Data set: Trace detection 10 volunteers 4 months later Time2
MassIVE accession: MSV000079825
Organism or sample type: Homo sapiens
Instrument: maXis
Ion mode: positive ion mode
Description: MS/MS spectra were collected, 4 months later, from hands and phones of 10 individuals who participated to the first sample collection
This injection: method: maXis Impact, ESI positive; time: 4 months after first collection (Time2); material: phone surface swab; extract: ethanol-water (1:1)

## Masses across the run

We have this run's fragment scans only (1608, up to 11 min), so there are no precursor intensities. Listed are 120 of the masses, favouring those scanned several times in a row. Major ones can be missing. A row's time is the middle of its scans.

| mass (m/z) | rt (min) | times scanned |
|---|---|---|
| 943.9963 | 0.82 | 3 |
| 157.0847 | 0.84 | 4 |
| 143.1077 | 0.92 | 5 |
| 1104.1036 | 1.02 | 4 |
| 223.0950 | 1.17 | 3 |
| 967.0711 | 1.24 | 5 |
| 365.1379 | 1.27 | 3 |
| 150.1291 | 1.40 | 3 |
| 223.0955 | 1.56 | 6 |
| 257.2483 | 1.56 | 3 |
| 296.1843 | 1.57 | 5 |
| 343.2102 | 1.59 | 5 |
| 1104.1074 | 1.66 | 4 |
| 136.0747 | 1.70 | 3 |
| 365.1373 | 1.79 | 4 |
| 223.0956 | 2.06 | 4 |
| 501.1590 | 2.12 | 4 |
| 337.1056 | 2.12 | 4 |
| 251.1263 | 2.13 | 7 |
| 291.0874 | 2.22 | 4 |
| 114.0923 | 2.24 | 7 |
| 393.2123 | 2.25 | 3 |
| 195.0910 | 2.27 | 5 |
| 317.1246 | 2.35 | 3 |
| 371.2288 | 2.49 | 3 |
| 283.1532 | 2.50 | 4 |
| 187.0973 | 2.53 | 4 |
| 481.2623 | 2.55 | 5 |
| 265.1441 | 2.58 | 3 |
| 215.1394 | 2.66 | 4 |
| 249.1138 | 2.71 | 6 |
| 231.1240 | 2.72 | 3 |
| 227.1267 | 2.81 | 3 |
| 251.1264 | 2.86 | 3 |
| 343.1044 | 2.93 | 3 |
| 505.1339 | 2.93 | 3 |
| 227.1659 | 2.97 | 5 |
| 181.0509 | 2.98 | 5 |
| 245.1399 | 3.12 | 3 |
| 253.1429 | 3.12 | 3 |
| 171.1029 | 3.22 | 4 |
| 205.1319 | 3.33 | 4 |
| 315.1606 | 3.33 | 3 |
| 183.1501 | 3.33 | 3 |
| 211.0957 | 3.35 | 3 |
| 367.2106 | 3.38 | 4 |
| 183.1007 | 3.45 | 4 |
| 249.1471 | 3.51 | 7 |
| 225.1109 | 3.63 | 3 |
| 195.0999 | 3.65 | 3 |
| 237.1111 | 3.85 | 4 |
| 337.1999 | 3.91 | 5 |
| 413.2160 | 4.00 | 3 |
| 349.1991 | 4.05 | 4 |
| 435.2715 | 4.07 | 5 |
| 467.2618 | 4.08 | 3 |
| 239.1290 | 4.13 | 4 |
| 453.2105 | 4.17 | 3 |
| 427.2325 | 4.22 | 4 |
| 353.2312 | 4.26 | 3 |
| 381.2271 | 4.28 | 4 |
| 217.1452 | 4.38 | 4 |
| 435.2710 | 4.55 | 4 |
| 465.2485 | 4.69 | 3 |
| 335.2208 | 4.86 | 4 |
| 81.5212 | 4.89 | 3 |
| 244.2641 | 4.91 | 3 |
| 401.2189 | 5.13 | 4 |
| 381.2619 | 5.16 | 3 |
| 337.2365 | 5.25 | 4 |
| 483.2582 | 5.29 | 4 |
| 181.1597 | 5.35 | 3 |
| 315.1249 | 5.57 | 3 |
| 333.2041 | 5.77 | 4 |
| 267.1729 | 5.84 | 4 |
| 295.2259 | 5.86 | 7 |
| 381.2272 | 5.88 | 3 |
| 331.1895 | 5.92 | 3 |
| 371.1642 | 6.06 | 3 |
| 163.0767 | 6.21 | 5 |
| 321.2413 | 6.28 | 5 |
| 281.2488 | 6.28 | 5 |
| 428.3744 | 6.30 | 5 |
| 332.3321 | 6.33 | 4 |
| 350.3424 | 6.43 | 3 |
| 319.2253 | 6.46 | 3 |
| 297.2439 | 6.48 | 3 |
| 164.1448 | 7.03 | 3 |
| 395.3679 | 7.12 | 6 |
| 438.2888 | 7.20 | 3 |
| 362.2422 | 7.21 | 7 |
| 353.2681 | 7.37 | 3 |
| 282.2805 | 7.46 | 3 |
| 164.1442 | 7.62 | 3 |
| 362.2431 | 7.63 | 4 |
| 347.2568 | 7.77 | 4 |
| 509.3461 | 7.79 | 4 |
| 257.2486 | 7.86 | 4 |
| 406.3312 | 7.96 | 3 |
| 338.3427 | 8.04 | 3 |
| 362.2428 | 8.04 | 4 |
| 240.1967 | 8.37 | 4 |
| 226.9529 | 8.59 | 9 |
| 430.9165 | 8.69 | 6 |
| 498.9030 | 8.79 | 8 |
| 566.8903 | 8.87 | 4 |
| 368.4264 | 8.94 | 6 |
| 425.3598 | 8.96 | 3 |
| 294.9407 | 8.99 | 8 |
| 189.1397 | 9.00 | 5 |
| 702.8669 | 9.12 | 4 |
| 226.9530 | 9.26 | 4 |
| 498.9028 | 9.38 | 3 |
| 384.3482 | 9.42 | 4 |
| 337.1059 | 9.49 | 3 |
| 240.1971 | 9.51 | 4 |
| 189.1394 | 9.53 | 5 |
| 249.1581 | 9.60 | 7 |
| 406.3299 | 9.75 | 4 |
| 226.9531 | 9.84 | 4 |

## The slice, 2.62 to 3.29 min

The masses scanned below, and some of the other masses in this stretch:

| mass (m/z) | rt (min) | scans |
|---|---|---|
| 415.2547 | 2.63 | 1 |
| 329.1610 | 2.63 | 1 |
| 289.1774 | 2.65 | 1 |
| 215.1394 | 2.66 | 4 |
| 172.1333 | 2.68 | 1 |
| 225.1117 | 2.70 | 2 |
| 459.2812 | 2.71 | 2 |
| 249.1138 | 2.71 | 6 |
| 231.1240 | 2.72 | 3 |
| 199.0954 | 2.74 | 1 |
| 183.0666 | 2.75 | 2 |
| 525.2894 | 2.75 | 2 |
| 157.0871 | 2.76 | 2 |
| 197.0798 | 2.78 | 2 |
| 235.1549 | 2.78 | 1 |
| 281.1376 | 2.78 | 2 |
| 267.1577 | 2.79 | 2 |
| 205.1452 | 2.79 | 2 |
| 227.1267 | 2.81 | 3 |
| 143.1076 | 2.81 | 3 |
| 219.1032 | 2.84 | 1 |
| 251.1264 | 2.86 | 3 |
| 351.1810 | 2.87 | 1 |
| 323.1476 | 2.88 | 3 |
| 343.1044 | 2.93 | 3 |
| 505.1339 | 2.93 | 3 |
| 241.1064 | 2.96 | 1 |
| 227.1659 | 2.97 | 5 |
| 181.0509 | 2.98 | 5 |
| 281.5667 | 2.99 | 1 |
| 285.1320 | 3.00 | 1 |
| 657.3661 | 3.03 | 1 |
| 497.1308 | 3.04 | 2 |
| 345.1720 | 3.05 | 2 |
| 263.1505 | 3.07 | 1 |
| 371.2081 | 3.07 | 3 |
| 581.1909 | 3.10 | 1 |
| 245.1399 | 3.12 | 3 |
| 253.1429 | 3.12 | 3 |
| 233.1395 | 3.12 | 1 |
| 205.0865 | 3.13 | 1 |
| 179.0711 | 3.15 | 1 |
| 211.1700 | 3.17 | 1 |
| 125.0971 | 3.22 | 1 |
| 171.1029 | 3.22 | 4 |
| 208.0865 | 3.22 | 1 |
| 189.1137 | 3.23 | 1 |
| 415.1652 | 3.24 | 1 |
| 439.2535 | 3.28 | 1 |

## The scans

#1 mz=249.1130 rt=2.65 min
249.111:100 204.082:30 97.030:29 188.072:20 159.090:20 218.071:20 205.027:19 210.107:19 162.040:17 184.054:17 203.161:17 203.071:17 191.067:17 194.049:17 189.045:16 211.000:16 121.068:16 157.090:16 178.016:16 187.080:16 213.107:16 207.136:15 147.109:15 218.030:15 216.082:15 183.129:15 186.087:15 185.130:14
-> Ion formula probably C14H17O4+. This scan alone may not settle the call. Much of the strong signal is not assigned to this ion.

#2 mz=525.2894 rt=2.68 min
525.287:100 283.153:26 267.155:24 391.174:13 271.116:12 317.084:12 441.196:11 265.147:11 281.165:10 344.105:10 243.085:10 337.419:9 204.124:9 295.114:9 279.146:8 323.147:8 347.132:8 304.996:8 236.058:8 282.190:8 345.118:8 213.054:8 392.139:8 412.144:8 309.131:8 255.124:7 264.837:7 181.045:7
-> Ion formula probably C22H46NaO12+. Another ion of the same compound would help confirm this.

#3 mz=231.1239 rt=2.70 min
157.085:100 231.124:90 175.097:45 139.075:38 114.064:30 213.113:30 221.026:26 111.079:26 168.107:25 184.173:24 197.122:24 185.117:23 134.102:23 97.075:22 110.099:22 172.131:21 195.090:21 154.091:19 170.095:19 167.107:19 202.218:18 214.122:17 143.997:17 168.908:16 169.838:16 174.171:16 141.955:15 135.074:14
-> Ion formula probably C11H19O5+.

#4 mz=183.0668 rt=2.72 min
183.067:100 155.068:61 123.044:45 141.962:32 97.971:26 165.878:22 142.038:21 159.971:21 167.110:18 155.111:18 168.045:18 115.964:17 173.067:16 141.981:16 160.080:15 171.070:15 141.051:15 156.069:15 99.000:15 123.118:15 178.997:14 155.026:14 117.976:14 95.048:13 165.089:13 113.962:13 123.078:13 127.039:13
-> Ion formula probably C9H11O4+. Much of the strong signal is not assigned to this ion.

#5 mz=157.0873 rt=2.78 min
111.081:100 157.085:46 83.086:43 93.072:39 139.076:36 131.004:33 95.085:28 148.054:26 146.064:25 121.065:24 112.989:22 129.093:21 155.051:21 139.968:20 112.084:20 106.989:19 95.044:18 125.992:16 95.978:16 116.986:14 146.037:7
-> Ion formula probably C8H13O3+.

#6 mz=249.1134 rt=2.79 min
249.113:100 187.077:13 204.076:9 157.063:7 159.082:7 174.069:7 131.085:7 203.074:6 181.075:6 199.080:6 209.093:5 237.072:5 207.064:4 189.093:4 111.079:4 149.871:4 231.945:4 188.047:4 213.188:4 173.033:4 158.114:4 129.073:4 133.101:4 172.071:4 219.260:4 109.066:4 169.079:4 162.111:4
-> Ion formula probably C14H17O4+.

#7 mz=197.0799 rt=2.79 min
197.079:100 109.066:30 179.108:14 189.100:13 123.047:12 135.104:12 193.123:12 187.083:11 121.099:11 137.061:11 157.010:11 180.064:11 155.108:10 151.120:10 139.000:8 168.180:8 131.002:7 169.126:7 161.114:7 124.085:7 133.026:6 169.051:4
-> Ion formula probably C10H13O4+. This scan alone may not settle the call.

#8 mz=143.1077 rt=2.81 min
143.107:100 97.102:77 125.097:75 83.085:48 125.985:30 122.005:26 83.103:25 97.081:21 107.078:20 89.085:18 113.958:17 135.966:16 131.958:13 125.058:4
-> Likely formula C8H14O2 ([M+H]+, ion C8H15O2+).
Peak formulas, by exact mass:
83.085: C6H11+ (C2H4O2 lost)
97.102: C7H13+ (CH2O2 lost)
125.097: C8H13O+ (H2O lost)
143.107: C8H15O2+ (precursor)
Structure candidates for C8H14O2 [M+H]+, most likely first:
Cyclohexylacetic acid, O=C(O)CC1CCCCC1 (17%)
CCCC1CCCC(=O)O1 (10%)
6-ethyl-4-methyloxan-2-one, CCC1CC(C)CC(=O)O1 (7%)
gamma-Octanolactone, CCCCC1CCC(=O)O1 (3%)
something else (63%)

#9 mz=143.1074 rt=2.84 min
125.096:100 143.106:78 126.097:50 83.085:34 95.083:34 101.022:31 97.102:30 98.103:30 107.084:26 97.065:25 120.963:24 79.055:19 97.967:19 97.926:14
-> Likely formula C8H14O2 ([M+H]+, ion C8H15O2+).
Peak formulas, by exact mass:
79.055: C6H7+
83.085: C6H11+ (C2H4O2 lost)
97.065: C6H9O+ (C2H6O lost)
97.102: C7H13+ (CH2O2 lost)
107.084: C8H11+ (2 H2O lost)
125.096: C8H13O+ (H2O lost)
143.106: C8H15O2+ (precursor)
Structure candidates for C8H14O2 [M+H]+, most likely first:
CCCC1CCCC(=O)O1 (17%)
gamma-Octanolactone, CCCCC1CCC(=O)O1 (6%)
7,7-dimethyloxepan-2-one, CC1(C)CCCCC(=O)O1 (6%)
something else (71%)

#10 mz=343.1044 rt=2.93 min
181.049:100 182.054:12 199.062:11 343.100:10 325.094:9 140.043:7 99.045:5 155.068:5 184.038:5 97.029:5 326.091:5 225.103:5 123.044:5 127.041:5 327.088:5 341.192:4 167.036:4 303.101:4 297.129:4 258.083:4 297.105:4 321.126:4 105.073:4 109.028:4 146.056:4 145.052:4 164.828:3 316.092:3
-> Ion formula probably C15H19O9+.
Peak formulas, by exact mass:
97.029: C5H5O2+
99.045: C5H7O2+
123.044: C7H7O2+
127.041: C6H7O3+
167.036: C8H7O4+
181.049: C9H9O4+
199.062: C9H11O5+
325.094: C15H17O8+ (H2O lost)
343.100: C15H19O9+ (precursor)

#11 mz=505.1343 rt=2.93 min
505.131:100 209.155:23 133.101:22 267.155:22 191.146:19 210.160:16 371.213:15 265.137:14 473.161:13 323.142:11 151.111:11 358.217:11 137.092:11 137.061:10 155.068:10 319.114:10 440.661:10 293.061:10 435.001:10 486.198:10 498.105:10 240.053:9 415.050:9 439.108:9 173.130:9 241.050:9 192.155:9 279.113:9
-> Ion formula probably C22H26NaO12+. Another ion of the same compound would help confirm this.

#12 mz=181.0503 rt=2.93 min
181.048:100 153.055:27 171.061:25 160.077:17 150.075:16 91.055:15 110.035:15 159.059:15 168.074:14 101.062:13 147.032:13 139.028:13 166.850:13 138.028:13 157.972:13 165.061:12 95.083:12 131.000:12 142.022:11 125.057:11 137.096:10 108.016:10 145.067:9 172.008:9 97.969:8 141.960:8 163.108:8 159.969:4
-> Ion formula probably C9H9O4+. This scan alone may not settle the call. Much of the strong signal is not assigned to this ion.

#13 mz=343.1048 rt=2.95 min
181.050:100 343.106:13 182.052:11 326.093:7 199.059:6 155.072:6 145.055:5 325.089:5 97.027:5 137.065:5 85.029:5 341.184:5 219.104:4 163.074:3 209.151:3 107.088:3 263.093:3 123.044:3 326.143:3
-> Ion formula probably C15H19O9+.
Peak formulas, by exact mass:
85.029: C4H5O2+
97.027: C5H5O2+
155.072: C8H11O3+
181.050: C9H9O4+
199.059: C9H11O5+
325.089: C15H17O8+ (H2O lost)
343.106: C15H19O9+ (precursor)

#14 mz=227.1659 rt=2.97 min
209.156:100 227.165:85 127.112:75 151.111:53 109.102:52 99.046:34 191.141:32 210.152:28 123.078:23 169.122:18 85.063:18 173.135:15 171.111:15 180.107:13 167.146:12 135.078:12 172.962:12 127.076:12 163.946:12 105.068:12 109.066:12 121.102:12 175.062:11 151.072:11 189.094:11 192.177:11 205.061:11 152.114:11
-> Ion formula probably C13H23O3+.
Peak formulas, by exact mass:
85.063: C5H9O+
99.046: C5H7O2+
105.068: C8H9+
109.066: C7H9O+
109.102: C8H13+
121.102: C9H13+
127.076: C7H11O2+
127.112: C8H15O+
151.111: C10H15O+ (C3H8O2 lost)
169.122: C10H17O2+ (C3H6O lost)
191.141: C13H19O+ (2 H2O lost)
209.156: C13H21O2+ (H2O lost)
227.165: C13H23O3+ (precursor)

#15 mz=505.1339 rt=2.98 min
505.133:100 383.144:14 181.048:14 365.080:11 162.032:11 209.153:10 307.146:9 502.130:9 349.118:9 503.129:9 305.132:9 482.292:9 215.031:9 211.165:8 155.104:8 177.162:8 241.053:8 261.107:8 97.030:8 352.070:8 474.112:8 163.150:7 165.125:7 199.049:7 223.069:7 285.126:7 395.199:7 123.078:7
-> Ion formula probably C22H26NaO12+. Another ion of the same compound would help confirm this.
Peak formulas, by exact mass:
97.030: C5H5O2+
123.078: C6H12NaO+
155.104: C7H16NaO2+
165.125: C9H18NaO+
241.053: C7H13O9+
261.107: C13H18NaO4+
365.080: C15H18NaO9+
383.144: C20H24NaO6+

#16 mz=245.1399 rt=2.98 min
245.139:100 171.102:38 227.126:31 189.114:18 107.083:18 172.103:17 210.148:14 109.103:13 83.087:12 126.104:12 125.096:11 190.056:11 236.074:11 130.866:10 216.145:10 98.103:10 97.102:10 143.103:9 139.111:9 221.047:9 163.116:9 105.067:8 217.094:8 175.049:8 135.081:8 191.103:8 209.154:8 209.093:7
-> Ion formula probably C12H21O5+.

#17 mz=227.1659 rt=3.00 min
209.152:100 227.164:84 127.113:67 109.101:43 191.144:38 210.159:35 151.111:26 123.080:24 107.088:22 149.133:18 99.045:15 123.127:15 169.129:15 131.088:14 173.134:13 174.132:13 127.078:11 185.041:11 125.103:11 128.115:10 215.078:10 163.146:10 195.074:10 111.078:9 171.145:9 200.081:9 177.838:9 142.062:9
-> Ion formula probably C13H23O3+.
Peak formulas, by exact mass:
99.045: C5H7O2+
109.101: C8H13+
123.080: C8H11O+
127.113: C8H15O+
149.133: C11H17+ (C2H6O3 lost)
151.111: C10H15O+ (C3H8O2 lost)
163.146: C12H19+ (CH2O2 + H2O lost)
173.134: C13H17+ (3 H2O lost)
191.144: C13H19O+ (2 H2O lost)
209.152: C13H21O2+ (H2O lost)
227.164: C13H23O3+ (precursor)

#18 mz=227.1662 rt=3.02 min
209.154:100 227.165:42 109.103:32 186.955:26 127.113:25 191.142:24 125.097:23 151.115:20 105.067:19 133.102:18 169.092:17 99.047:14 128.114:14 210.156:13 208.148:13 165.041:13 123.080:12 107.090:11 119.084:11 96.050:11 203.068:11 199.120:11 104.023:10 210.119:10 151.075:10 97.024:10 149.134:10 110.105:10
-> Ion formula probably C13H23O3+.

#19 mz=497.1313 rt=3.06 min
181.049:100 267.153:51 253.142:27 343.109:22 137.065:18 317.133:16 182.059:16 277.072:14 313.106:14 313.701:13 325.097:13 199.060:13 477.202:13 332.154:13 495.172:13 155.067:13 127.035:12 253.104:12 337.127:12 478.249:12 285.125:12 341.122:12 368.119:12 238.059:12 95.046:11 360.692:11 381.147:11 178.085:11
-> Ion formula probably C22H25O13+. This scan alone may not settle the call.

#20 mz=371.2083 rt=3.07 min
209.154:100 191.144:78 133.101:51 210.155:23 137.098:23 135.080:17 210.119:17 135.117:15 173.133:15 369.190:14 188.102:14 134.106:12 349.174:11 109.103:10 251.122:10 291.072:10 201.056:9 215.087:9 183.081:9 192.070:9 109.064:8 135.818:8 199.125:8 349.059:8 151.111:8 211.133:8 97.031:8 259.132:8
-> Ion formula probably C19H31O7+.
Peak formulas, by exact mass:
109.064: C7H9O+
133.101: C10H13+
135.080: C9H11O+
135.117: C10H15+
137.098: C9H13O+
151.111: C10H15O+
173.133: C13H17+
183.081: C13H11O+
191.144: C13H19O+
201.056: C12H9O3+
209.154: C13H21O2+
211.133: C12H19O3+
259.132: C16H19O3+

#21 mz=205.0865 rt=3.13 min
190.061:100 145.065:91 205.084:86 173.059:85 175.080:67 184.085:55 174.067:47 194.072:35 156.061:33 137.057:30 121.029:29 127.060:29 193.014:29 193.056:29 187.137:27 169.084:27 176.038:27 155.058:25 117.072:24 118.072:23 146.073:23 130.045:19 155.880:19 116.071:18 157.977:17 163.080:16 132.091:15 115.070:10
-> Ion formula probably C12H13O3+.

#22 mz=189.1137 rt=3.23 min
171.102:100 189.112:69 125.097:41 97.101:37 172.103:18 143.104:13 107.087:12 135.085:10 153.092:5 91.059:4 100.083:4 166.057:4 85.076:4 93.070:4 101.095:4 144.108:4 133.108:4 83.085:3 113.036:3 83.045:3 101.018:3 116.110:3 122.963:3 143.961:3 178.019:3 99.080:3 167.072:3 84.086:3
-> [M+H]+ of C9H16O4; best candidate, uncertain: Azelaic acid, O=C(O)CCCCCCCC(=O)O. Likely class: Fatty Acyls.
Peak formulas, by exact mass:
97.101: C7H13+ (C2H4O4 lost)
107.087: C8H11+
125.097: C8H13O+ (CH2O2 + H2O lost)
153.092: C9H13O2+ (2 H2O lost)
171.102: C9H15O3+ (H2O lost)
189.112: C9H17O4+ (precursor)
Structure candidates for C9H16O4 [M+H]+, most likely first:
Azelaic acid, O=C(O)CCCCCCCC(=O)O (68%)
something else (32%)

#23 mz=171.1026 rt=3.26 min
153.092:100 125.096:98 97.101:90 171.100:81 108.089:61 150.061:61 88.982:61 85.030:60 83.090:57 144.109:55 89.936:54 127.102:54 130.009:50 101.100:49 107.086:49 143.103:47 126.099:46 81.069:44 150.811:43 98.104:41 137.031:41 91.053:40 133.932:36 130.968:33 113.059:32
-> Elutes with scan 22, and the two masses fit one molecule, C9H16O4, as [M+H]+ there and [M+H-H2O]+ here. So this ion is probably C9H15O3+.

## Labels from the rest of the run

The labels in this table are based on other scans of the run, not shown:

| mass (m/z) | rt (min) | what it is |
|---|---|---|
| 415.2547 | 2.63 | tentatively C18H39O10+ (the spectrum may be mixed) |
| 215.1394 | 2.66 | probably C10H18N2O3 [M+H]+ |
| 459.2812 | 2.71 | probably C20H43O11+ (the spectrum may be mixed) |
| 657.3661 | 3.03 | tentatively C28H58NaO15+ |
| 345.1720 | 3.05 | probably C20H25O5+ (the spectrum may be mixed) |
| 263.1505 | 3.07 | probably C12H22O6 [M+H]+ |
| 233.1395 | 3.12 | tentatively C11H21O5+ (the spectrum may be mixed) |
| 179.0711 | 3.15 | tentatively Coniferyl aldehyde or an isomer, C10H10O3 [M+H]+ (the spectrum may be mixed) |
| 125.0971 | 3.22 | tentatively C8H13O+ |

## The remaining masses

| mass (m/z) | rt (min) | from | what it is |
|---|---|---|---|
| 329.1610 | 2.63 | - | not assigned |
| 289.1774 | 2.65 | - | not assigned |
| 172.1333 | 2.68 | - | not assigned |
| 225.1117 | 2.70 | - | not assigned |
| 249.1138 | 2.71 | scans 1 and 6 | tentatively C14H17O4+ (the spectrum may be mixed) |
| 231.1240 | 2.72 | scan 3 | tentatively C11H19O5+ |
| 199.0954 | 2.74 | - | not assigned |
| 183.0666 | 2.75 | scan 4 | tentatively C9H11O4+ (the spectrum may be mixed) |
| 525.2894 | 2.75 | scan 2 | tentatively C22H46NaO12+, in a PEG-type series, so probably a contaminant |
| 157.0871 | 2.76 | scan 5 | tentatively C8H13O3+ |
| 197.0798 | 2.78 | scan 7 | tentatively C10H13O4+ |
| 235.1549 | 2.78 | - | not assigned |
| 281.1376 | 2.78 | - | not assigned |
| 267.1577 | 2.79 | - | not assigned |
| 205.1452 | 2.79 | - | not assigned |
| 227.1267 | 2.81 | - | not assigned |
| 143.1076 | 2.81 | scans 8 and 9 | probably C8H14O2 [M+H]+ |
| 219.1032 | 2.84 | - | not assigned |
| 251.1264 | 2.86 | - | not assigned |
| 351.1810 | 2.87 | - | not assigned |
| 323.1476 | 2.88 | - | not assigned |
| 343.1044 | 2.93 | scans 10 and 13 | tentatively C15H19O9+ |
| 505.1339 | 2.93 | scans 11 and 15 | tentatively C22H26NaO12+ |
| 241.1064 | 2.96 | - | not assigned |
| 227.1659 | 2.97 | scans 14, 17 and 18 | tentatively C13H23O3+ |
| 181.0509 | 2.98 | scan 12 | tentatively C9H9O4+ (the spectrum may be mixed) |
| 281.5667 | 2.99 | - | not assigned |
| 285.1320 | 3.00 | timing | probably [M+Na]+ of the molecule that gives 263.1505 (C12H22O6) |
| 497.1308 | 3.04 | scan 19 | tentatively C22H25O13+ |
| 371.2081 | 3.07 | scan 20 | tentatively C19H31O7+ |
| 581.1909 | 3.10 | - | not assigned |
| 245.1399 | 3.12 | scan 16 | tentatively C12H21O5+ |
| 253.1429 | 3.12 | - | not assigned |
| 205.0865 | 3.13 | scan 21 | tentatively C12H13O3+ |
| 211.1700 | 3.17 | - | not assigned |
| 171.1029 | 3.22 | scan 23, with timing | probably [M+H-H2O]+ of the molecule that gives 189.1137 (tentatively Azelaic acid) |
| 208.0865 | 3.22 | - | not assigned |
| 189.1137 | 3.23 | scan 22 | tentatively Azelaic acid, C9H16O4 [M+H]+ |
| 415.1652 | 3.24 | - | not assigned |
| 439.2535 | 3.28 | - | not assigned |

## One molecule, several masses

- At 3.07 min, 2 masses probably come from one molecule, C12H22O6: 263.1505 [M+H]+ and 285.1320 [M+Na]+.
- At 3.23 min, 2 masses probably come from one molecule, tentatively Azelaic acid (C9H16O4): 189.1137 [M+H]+ and 171.1029 [M+H-H2O]+.